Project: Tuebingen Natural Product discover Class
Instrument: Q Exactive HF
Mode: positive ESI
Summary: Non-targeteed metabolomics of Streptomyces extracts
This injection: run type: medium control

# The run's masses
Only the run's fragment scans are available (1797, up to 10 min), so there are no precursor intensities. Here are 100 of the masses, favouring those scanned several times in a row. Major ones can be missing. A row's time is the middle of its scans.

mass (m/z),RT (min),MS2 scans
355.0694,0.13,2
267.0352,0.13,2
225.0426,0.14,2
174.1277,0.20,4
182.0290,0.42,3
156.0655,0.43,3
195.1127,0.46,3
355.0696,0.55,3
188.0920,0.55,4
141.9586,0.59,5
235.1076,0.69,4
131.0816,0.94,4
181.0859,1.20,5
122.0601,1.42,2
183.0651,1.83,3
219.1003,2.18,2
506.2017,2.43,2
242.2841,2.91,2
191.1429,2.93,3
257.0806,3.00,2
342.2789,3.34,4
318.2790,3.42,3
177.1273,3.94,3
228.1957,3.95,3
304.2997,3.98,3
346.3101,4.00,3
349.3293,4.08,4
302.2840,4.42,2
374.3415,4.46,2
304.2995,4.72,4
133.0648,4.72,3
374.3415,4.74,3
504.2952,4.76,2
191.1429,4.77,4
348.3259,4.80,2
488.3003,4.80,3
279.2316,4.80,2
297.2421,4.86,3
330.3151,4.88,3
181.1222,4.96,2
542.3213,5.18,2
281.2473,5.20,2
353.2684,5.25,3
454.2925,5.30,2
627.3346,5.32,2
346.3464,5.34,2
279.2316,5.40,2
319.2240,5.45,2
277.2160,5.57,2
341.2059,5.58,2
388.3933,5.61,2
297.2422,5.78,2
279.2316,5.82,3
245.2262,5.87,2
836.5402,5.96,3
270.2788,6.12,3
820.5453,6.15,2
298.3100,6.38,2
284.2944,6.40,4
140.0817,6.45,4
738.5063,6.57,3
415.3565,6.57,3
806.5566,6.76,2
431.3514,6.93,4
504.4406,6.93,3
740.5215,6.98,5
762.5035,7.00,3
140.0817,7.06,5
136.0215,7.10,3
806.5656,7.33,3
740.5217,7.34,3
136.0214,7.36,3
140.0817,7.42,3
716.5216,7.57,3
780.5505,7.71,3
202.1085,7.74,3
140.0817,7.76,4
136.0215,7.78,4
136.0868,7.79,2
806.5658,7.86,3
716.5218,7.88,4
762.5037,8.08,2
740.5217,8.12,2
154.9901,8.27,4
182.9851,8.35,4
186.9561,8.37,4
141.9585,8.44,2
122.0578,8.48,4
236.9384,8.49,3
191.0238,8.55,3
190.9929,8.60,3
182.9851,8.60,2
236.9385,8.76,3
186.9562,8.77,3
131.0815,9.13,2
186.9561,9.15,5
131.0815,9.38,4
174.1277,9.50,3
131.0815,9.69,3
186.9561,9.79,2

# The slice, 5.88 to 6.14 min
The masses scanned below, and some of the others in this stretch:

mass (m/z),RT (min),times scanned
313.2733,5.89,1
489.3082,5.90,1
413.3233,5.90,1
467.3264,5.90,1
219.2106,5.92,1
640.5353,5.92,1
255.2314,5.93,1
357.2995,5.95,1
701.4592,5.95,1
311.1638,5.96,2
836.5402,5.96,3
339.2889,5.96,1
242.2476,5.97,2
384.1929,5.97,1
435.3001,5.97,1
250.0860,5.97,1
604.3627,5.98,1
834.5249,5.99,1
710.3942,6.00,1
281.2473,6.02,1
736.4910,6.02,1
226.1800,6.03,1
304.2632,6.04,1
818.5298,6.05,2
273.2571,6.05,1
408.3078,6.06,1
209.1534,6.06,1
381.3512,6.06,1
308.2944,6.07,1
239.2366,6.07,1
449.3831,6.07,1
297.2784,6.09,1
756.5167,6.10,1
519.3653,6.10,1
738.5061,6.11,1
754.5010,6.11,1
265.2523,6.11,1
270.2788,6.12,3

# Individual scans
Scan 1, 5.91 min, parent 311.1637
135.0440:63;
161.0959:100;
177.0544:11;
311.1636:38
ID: Level 2: Avobenzone | C20H22O3 | [M+H]+ | COc1ccc(C(=O)CC(=O)c2ccc(C(C)(C)C)cc2)cc1.
Fragment ions: 135.0440 C8H7O2+ methylenedioxybenzyl or methoxybenzoyl | 161.0959 C11H13O+ from *C(=O)c1ccc(C(C)(C)C)cc1 | 177.0544 C10H9O3+ from *C(=O)CC(=O)c1ccc(OC)cc1 | 311.1636 precursor

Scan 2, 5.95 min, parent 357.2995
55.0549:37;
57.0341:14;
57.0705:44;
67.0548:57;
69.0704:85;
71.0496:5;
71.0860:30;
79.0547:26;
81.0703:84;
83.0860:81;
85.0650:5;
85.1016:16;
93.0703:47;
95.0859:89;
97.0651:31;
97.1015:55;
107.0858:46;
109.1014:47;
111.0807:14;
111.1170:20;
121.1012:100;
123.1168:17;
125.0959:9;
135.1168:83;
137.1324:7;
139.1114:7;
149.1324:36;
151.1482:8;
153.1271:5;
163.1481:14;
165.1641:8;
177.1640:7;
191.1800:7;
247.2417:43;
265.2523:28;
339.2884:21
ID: Tentatively the lipid MG 18:1 (C21H40O4, [M+H]+). Confidence 0.51.
Fragment ions: 55.0549 C4H7+ | 57.0341 C3H5O+ | 57.0705 C4H9+ | 67.0548 C5H7+ | 69.0704 C5H9+ | 71.0496 C4H7O+ | 71.0860 C5H11+ | 79.0547 C6H7+ | 81.0703 C6H9+ | 83.0860 C6H11+ | 85.0650 C5H9O+ | 85.1016 C6H13+ | 93.0703 C7H9+ | 95.0859 C7H11+ | 97.0651 C6H9O+ | 97.1015 C7H13+ | 107.0858 C8H11+ | 109.1014 C8H13+ | 111.0807 C7H11O+ | 111.1170 C8H15+ | 121.1012 C9H13+ | 123.1168 C9H15+ | 125.0959 C8H13O+ | 135.1168 C10H15+ | 137.1324 C10H17+ | 139.1114 C9H15O+ | 149.1324 C11H17+ | 151.1482 C11H19+ | 153.1271 C10H17O+ | 163.1481 C12H19+ | 165.1641 C12H21+ (loss of C9H20O4) | 177.1640 C13H21+ | 191.1800 C14H23+ | 247.2417 C18H31+ | 265.2523 C18H33O+ (loss of C3H8O3)

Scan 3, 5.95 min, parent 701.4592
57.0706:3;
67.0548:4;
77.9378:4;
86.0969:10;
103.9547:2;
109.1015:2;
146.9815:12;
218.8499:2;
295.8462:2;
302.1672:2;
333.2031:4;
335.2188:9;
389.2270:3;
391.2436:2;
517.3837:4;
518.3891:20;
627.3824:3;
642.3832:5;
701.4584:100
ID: By mass alone: 109.1015 C8H13+, 86.0969 C5H12N+, 67.0548 C5H7+. Commonly read as 86.0969 (leucine or isoleucine immonium), though other structures fit. Formula: undetermined. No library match.

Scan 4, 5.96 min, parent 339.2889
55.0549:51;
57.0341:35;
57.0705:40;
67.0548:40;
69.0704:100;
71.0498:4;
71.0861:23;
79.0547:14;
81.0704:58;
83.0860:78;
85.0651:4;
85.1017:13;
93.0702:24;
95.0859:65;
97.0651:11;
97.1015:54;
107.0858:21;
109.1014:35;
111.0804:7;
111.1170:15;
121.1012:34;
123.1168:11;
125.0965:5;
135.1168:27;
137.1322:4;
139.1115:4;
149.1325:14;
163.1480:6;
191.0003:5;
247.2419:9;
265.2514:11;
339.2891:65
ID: Elutes with scan 2, and together they fit one molecule, C21H40O4, as [M+H]+ there and [M+H-H2O]+ here. That would make the ion C21H39O3+.
Fragment ions: 55.0549 C4H7+ | 57.0341 C3H5O+ | 57.0705 C4H9+ | 67.0548 C5H7+ | 69.0704 C5H9+ | 71.0498 C4H7O+ | 71.0861 C5H11+ | 79.0547 C6H7+ | 81.0704 C6H9+ | 83.0860 C6H11+ | 85.0651 C5H9O+ | 85.1017 C6H13+ | 93.0702 C7H9+ | 95.0859 C7H11+ | 97.0651 C6H9O+ | 97.1015 C7H13+ | 107.0858 C8H11+ | 109.1014 C8H13+ | 111.0804 C7H11O+ | 111.1170 C8H15+ | 121.1012 C9H13+ | 123.1168 C9H15+ | 125.0965 C8H13O+ | 135.1168 C10H15+ | 137.1322 C10H17+ | 139.1115 C9H15O+ | 149.1325 C11H17+ (loss of C10H22O3) | 163.1480 C12H19+ (loss of C9H20O3) | 247.2419 C18H31+ (loss of C3H8O3) | 339.2891 precursor

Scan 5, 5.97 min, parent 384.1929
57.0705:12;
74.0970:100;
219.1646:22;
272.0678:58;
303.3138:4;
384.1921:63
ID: [M+Na]+ of C24H27NO2, probably Octocrylene, CCCCC(CC)COC(=O)C(C#N)=C(c1ccccc1)c1ccccc1. Confidence 0.87.
Chance of each structure for C24H27NO2 [M+Na]+: Octocrylene, CCCCC(CC)COC(=O)C(C#N)=C(c1ccccc1)c1ccccc1, p=0.87 | none of these, p=0.13
Fragment ions: 57.0705 C4H9+ from *CCCC | 74.0970 C4H12N+ | 272.0678 C16H11NNaO2+ (loss of C8H16) | 384.1921 precursor

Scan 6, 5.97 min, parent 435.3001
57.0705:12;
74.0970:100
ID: Tentative composition C28H39N2O2+. Confidence 0.66.
Fragment ions: 57.0705 C4H9+ | 74.0970 C4H12N+

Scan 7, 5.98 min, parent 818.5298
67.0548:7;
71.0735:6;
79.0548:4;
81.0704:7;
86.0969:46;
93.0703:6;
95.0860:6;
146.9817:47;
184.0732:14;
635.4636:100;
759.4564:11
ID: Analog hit: PC 36:4 | [M+Na]+ | delta +13.9793 | +O -H2. (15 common, 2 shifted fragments) So [M+Na]+ of C44H78NO9P. The formula is firmer than the structure.
Fragment ions: 79.0548 C6H7+ | 81.0704 C6H9+ | 86.0969 C5H12N+ | 93.0703 C7H9+ | 95.0860 C7H11+ | 146.9817 C2H5NaO4P+ | 635.4636 C32H69NaO8P+ (loss of C12H9NO) | 759.4564 C41H69NaO9P+ (loss of C3H9N)

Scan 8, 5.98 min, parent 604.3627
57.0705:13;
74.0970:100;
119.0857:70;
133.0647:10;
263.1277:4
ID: Formula candidates: C37H50NO6+ 0.76. Assuming C37H50NO6+: assigned product ions: 263.1277 C15H19O4+, 133.0647 C9H9O+, 119.0857 C9H11+, 74.0970 C4H12N+, 57.0705 C4H9+. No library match.

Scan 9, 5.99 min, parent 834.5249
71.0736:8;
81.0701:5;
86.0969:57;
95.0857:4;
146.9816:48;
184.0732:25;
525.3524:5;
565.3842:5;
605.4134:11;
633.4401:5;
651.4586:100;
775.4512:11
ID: Tentative composition C44H78NNaO10P+. This spectrum alone may not be enough to confirm it. Confidence 0.61.
Fragment ions: 81.0701 C6H9+ | 86.0969 C5H12N+ | 95.0857 C7H11+ | 146.9816 C2H5NaO4P+ | 565.3842 C27H59NaO8P+ | 651.4586 C32H69NaO9P+ (loss of C12H9NO)

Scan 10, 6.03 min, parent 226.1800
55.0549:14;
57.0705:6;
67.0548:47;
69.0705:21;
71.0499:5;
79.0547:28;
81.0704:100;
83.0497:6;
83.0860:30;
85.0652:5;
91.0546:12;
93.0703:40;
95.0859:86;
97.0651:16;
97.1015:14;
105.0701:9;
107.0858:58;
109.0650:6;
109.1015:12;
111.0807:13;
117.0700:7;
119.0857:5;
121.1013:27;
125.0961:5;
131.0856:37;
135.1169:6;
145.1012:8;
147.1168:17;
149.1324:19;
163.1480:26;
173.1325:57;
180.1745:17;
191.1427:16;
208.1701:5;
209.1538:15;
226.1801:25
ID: Ion formula C13H24NO2+; adduct and structure open. Confidence 1.00.
Fragment ions: 55.0549 C4H7+ (loss of C9H17NO2) | 57.0705 C4H9+ (loss of C9H15NO2) | 67.0548 C5H7+ (loss of C8H17NO2) | 69.0705 C5H9+ (loss of C8H15NO2) | 71.0499 C4H7O+ (loss of C9H17NO) | 79.0547 C6H7+ (loss of C7H17NO2) | 81.0704 C6H9+ (loss of C7H15NO2) | 83.0497 C5H7O+ (loss of C8H17NO) | 83.0860 C6H11+ (loss of C7H13NO2) | 85.0652 C5H9O+ (loss of C8H15NO) | 91.0546 C7H7+ | 93.0703 C7H9+ (loss of C6H15NO2) | 95.0859 C7H11+ (loss of C6H13NO2) | 97.0651 C6H9O+ (loss of C7H15NO) | 97.1015 C7H13+ (loss of C6H11NO2) | 105.0701 C8H9+ | 107.0858 C8H11+ (loss of C5H13NO2) | 109.0650 C7H9O+ (loss of C6H15NO) | 109.1015 C8H13+ (loss of C5H11NO2) | 111.0807 C7H11O+ (loss of C6H13NO) | 117.0700 C9H9+ | 119.0857 C9H11+ | 121.1013 C9H13+ (loss of C4H11NO2) | 125.0961 C8H13O+ (loss of C5H11NO) | 131.0856 C10H11+ | 135.1169 C10H15+ (loss of C3H9NO2) | 145.1012 C11H13+ | 147.1168 C11H15+ | 149.1324 C11H17+ (loss of C2H7NO2) | 163.1480 C12H19+ (loss of CH5NO2) | 173.1325 C13H17+ (loss of 2 H2O + NH3) | 180.1745 C12H22N+ (loss of CH2O2) | 191.1427 C13H19O+ (loss of H2O + NH3) | 208.1701 C13H22NO+ (loss of H2O) | 209.1538 C13H21O2+ (loss of NH3) | 226.1801 precursor

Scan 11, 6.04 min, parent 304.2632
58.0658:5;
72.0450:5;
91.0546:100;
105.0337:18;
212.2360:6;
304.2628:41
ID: Tentative composition C20H34NO+. Another ion of the same compound would help confirm this. Confidence 0.90.
Fragment ions: 58.0658 C3H8N+ | 72.0450 C3H6NO+ | 91.0546 C7H7+ | 105.0337 C7H5O+ (loss of C13H29N) | 304.2628 precursor

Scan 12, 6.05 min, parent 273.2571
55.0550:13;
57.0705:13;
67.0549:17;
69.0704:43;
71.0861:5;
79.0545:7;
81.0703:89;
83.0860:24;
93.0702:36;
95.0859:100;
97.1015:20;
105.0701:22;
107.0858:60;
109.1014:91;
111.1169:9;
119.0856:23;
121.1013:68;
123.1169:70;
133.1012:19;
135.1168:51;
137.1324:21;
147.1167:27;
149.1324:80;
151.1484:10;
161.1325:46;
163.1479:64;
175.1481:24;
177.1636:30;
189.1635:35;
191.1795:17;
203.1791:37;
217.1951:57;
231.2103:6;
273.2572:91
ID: Ion formula C20H33+; adduct and structure open. Confidence 1.00.
Fragment ions: 55.0550 C4H7+ | 57.0705 C4H9+ | 67.0549 C5H7+ | 69.0704 C5H9+ | 71.0861 C5H11+ | 79.0545 C6H7+ (loss of C14H26) | 81.0703 C6H9+ (loss of C14H24) | 83.0860 C6H11+ (loss of C14H22) | 93.0702 C7H9+ (loss of C13H24) | 95.0859 C7H11+ (loss of C13H22) | 97.1015 C7H13+ (loss of C13H20) | 105.0701 C8H9+ (loss of C12H24) | 107.0858 C8H11+ (loss of C12H22) | 109.1014 C8H13+ (loss of C12H20) | 111.1169 C8H15+ (loss of C12H18) | 119.0856 C9H11+ (loss of C11H22) | 121.1013 C9H13+ (loss of C11H20) | 123.1169 C9H15+ (loss of C11H18) | 133.1012 C10H13+ (loss of C10H20) | 135.1168 C10H15+ (loss of C10H18) | 137.1324 C10H17+ (loss of C10H16) | 147.1167 C11H15+ (loss of C9H18) | 149.1324 C11H17+ (loss of C9H16) | 151.1484 C11H19+ (loss of C9H14) | 161.1325 C12H17+ (loss of C8H16) | 163.1479 C12H19+ (loss of C8H14) | 175.1481 C13H19+ (loss of C7H14) | 177.1636 C13H21+ (loss of C7H12) | 189.1635 C14H21+ (loss of C6H12) | 191.1795 C14H23+ (loss of C6H10) | 203.1791 C15H23+ (loss of C5H10) | 217.1951 C16H25+ (loss of C4H8) | 231.2103 C17H27+ (loss of C3H6) | 273.2572 precursor

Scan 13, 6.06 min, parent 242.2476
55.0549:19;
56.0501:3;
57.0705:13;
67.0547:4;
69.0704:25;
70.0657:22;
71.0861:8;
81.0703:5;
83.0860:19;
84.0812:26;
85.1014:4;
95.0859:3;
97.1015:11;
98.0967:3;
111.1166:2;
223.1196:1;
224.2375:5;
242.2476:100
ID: Ion C15H32NO+, likely [M+H]+ of C15H31NO; structure open. Confidence 0.93.
Fragment ions: 55.0549 C4H7+ (loss of C11H25NO) | 56.0501 C3H6N+ (loss of C12H26O) | 57.0705 C4H9+ (loss of C11H23NO) | 67.0547 C5H7+ | 69.0704 C5H9+ (loss of C10H23NO) | 70.0657 C4H8N+ (loss of C11H24O) | 71.0861 C5H11+ (loss of C10H21NO) | 81.0703 C6H9+ | 83.0860 C6H11+ (loss of C9H21NO) | 84.0812 C5H10N+ (loss of C10H22O) | 85.1014 C6H13+ (loss of C9H19NO) | 95.0859 C7H11+ | 97.1015 C7H13+ (loss of C8H19NO) | 98.0967 C6H12N+ (loss of C9H20O) | 111.1166 C8H15+ (loss of C7H17NO) | 224.2375 C15H30N+ (loss of H2O) | 242.2476 precursor

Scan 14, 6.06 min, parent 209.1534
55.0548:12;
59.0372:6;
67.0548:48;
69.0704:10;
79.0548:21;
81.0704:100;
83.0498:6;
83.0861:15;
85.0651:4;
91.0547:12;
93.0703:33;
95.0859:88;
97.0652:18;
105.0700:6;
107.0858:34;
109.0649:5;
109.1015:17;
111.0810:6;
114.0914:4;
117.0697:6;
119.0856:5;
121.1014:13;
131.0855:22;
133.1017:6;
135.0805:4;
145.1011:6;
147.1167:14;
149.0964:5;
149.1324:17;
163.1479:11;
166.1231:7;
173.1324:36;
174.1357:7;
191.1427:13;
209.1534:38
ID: Ion formula C13H21O2+; adduct and structure open. Confidence 1.00.
Fragment ions: 55.0548 C4H7+ (loss of C9H14O2) | 67.0548 C5H7+ (loss of C8H14O2) | 69.0704 C5H9+ (loss of C8H12O2) | 79.0548 C6H7+ (loss of C7H14O2) | 81.0704 C6H9+ (loss of C7H12O2) | 83.0498 C5H7O+ (loss of C8H14O) | 83.0861 C6H11+ (loss of C7H10O2) | 85.0651 C5H9O+ (loss of C8H12O) | 91.0547 C7H7+ (loss of C6H14O2) | 93.0703 C7H9+ (loss of C6H12O2) | 95.0859 C7H11+ (loss of C6H10O2) | 97.0652 C6H9O+ (loss of C7H12O) | 105.0700 C8H9+ (loss of C5H12O2) | 107.0858 C8H11+ (loss of C5H10O2) | 109.0649 C7H9O+ (loss of C6H12O) | 109.1015 C8H13+ (loss of C5H8O2) | 111.0810 C7H11O+ (loss of C6H10O) | 119.0856 C9H11+ (loss of C4H10O2) | 121.1014 C9H13+ (loss of C4H8O2) | 131.0855 C10H11+ | 133.1017 C10H13+ (loss of C3H8O2) | 135.0805 C9H11O+ (loss of C4H10O) | 145.1011 C11H13+ | 147.1167 C11H15+ (loss of C2H6O2) | 149.0964 C10H13O+ (loss of C3H8O) | 149.1324 C11H17+ (loss of C2H4O2) | 163.1479 C12H19+ (loss of CH2O2) | 173.1324 C13H17+ (loss of 2 H2O) | 191.1427 C13H19O+ (loss of H2O) | 209.1534 precursor

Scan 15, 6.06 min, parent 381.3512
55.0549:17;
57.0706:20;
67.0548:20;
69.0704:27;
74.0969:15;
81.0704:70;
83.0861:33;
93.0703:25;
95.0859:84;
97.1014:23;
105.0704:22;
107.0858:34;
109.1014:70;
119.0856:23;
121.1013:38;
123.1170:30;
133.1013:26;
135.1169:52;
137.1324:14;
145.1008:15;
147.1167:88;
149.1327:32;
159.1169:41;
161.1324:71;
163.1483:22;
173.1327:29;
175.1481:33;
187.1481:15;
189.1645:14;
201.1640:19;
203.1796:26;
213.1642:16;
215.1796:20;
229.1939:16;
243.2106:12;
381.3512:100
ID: Ion formula C28H45+; adduct and structure open. Confidence 0.98.
Fragment ions: 55.0549 C4H7+ | 57.0706 C4H9+ | 67.0548 C5H7+ | 69.0704 C5H9+ | 81.0704 C6H9+ | 83.0861 C6H11+ | 93.0703 C7H9+ | 95.0859 C7H11+ | 97.1014 C7H13+ | 105.0704 C8H9+ | 107.0858 C8H11+ | 109.1014 C8H13+ | 119.0856 C9H11+ | 121.1013 C9H13+ | 123.1170 C9H15+ | 133.1013 C10H13+ | 135.1169 C10H15+ | 137.1324 C10H17+ | 145.1008 C11H13+ | 147.1167 C11H15+ | 149.1327 C11H17+ | 159.1169 C12H15+ | 161.1324 C12H17+ | 163.1483 C12H19+ | 173.1327 C13H17+ | 175.1481 C13H19+ | 187.1481 C14H19+ (loss of C14H26) | 189.1645 C14H21+ (loss of C14H24) | 201.1640 C15H21+ (loss of C13H24) | 203.1796 C15H23+ (loss of C13H22) | 213.1642 C16H21+ (loss of C12H24) | 215.1796 C16H23+ (loss of C12H22) | 243.2106 C18H27+ (loss of C10H18) | 381.3512 precursor

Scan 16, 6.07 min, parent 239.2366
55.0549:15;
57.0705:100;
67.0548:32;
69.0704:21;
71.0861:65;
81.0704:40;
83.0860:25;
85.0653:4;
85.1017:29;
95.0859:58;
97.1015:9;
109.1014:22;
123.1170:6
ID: Ion formula C16H31O+; adduct and structure open. Confidence 1.00.
Fragment ions: 55.0549 C4H7+ (loss of C12H24O) | 57.0705 C4H9+ (loss of C12H22O) | 67.0548 C5H7+ (loss of C11H24O) | 69.0704 C5H9+ (loss of C11H22O) | 71.0861 C5H11+ (loss of C11H20O) | 81.0704 C6H9+ (loss of C10H22O) | 83.0860 C6H11+ (loss of C10H20O) | 85.0653 C5H9O+ (loss of C11H22) | 85.1017 C6H13+ (loss of C10H18O) | 95.0859 C7H11+ (loss of C9H20O) | 97.1015 C7H13+ (loss of C9H18O) | 109.1014 C8H13+ (loss of C8H18O) | 123.1170 C9H15+ (loss of C7H16O)

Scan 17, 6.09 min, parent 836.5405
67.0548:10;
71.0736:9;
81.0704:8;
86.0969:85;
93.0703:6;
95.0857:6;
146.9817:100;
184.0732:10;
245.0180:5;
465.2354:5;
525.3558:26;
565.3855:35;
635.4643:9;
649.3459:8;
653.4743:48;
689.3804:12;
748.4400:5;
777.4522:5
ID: Ion C44H80NNaO10P+, likely [M+Na]+ of C44H80NO10P; structure open. Confidence 0.76.
Fragment ions: 67.0548 C5H7+ | 81.0704 C6H9+ | 86.0969 C5H12N+ | 93.0703 C7H9+ | 95.0857 C7H11+ | 146.9817 C2H5NaO4P+ | 565.3855 C27H59NaO8P+

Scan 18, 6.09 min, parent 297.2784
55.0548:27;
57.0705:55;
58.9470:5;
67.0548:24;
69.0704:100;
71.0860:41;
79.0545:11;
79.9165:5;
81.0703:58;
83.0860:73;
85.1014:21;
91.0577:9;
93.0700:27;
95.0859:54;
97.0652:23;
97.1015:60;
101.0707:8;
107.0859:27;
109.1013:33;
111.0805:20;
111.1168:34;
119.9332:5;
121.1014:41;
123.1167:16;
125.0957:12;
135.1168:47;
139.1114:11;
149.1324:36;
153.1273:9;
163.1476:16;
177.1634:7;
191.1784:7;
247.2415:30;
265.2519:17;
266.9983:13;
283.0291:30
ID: Tentatively the lipid FA 18:1 methyl ester (C19H36O2, [M+H]+). Confidence 0.64.
Fragment ions: 55.0548 C4H7+ | 57.0705 C4H9+ | 67.0548 C5H7+ | 69.0704 C5H9+ | 71.0860 C5H11+ | 79.0545 C6H7+ | 81.0703 C6H9+ | 83.0860 C6H11+ | 85.1014 C6H13+ | 93.0700 C7H9+ | 95.0859 C7H11+ | 97.0652 C6H9O+ | 97.1015 C7H13+ | 107.0859 C8H11+ | 109.1013 C8H13+ (loss of C11H24O2) | 111.0805 C7H11O+ (loss of C12H26O) | 111.1168 C8H15+ (loss of C11H22O2) | 121.1014 C9H13+ | 123.1167 C9H15+ (loss of C10H22O2) | 125.0957 C8H13O+ (loss of C11H24O) | 135.1168 C10H15+ | 139.1114 C9H15O+ (loss of C10H22O) | 149.1324 C11H17+ | 153.1273 C10H17O+ (loss of C9H20O) | 163.1476 C12H19+

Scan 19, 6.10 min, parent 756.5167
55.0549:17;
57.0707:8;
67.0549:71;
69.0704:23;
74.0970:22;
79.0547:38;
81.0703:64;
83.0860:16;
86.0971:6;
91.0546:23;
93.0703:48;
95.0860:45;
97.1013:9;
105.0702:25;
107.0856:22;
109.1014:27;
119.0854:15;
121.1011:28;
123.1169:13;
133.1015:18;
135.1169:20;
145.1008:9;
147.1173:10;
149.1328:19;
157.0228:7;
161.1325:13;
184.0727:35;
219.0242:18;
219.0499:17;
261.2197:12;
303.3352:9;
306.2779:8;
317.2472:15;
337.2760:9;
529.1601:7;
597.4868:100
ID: Tentative composition C41H75NO9P+. Confidence 0.62.
Fragment ions: 55.0549 C4H7+ | 57.0707 C4H9+ | 67.0549 C5H7+ | 69.0704 C5H9+ | 74.0970 C4H12N+ | 79.0547 C6H7+ | 81.0703 C6H9+ | 83.0860 C6H11+ | 86.0971 C5H12N+ | 91.0546 C7H7+ | 93.0703 C7H9+ | 95.0860 C7H11+ | 97.1013 C7H13+ | 105.0702 C8H9+ | 107.0856 C8H11+ | 109.1014 C8H13+ | 119.0854 C9H11+ | 121.1011 C9H13+ | 123.1169 C9H15+ | 133.1015 C10H13+ | 135.1169 C10H15+ | 145.1008 C11H13+ | 147.1173 C11H15+ | 149.1328 C11H17+ | 161.1325 C12H17+ | 184.0727 C5H15NO4P+ | 317.2472 C21H33O2+ | 597.4868 C32H70O7P+ (loss of C9H5NO2)

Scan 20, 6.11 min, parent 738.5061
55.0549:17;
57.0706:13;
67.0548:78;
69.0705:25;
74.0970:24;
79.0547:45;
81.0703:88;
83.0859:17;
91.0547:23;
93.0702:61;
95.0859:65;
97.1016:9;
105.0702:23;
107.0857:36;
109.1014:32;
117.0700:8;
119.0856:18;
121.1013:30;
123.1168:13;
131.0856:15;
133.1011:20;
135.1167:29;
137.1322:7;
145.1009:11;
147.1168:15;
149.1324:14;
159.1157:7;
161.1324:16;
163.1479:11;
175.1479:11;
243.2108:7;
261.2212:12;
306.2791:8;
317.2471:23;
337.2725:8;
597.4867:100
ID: [M+H]+ of PE 36:5, C41H72NO8P (rule-based lipid annotation). Only the total of carbons and double bonds is known.
Fragment ions: 55.0549 C4H7+ | 57.0706 C4H9+ | 67.0548 C5H7+ | 69.0705 C5H9+ | 74.0970 C4H12N+ | 79.0547 C6H7+ | 81.0703 C6H9+ | 83.0859 C6H11+ | 91.0547 C7H7+ | 93.0702 C7H9+ | 95.0859 C7H11+ | 97.1016 C7H13+ | 105.0702 C8H9+ | 107.0857 C8H11+ | 109.1014 C8H13+ | 117.0700 C9H9+ | 119.0856 C9H11+ | 121.1013 C9H13+ | 123.1168 C9H15+ | 131.0856 C10H11+ | 133.1011 C10H13+ | 135.1167 C10H15+ | 137.1322 C10H17+ | 145.1009 C11H13+ | 147.1168 C11H15+ | 149.1324 C11H17+ | 161.1324 C12H17+ | 163.1479 C12H19+ | 175.1479 C13H19+ | 243.2108 C18H27+ | 261.2212 C18H29O+ | 306.2791 C20H36NO+

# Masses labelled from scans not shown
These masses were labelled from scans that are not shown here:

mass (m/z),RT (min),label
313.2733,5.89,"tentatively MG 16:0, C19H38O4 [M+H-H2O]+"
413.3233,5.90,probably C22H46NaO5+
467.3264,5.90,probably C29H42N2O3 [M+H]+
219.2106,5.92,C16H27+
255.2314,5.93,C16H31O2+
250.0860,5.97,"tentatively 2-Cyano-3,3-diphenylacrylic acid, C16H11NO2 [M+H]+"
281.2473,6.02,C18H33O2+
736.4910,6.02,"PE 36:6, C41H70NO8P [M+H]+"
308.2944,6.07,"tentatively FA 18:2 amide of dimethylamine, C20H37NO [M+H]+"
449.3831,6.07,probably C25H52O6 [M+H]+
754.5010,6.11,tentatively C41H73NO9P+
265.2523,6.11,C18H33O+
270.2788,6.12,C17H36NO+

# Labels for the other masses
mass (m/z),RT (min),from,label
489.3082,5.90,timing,probably [M+Na]+ of the molecule that gives 467.3264 (C29H42N2O3)
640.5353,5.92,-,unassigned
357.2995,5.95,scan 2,"tentatively MG 18:1, C21H40O4 [M+H]+"
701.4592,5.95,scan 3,unassigned
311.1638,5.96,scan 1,"putatively Avobenzone, C20H22O3 [M+H]+"
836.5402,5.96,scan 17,probably C44H80NO10P [M+Na]+
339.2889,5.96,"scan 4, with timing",probably [M+H-H2O]+ of the molecule that gives 357.2995 (tentatively MG 18:1)
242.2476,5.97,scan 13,probably C15H31NO [M+H]+
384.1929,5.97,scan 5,"likely Octocrylene, C24H27NO2 [M+Na]+, usually a lab contaminant"
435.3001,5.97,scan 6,tentatively C28H39N2O2+
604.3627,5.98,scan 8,unassigned
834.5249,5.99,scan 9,tentatively C44H78NNaO10P+
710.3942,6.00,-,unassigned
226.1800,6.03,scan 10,C13H24NO2+
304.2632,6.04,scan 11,tentatively C20H34NO+
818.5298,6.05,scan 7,probably C44H78NO9P [M+Na]+
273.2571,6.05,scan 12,C20H33+
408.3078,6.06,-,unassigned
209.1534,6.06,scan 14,C13H21O2+
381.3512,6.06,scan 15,C28H45+
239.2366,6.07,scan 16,C16H31O+
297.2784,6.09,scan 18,"tentatively FA 18:1 methyl ester, C19H36O2 [M+H]+"
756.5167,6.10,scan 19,tentatively C41H75NO9P+
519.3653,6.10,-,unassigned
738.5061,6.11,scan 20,"PE 36:5, C41H72NO8P [M+H]+"

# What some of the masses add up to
- At 5.90 min, 2 masses probably come from one molecule, C29H42N2O3: 467.3264 [M+H]+ and 489.3082 [M+Na]+.
- At 5.95 min, 2 masses probably come from one molecule, tentatively MG 18:1 (C21H40O4): 357.2995 [M+H]+ and 339.2889 [M+H-H2O]+.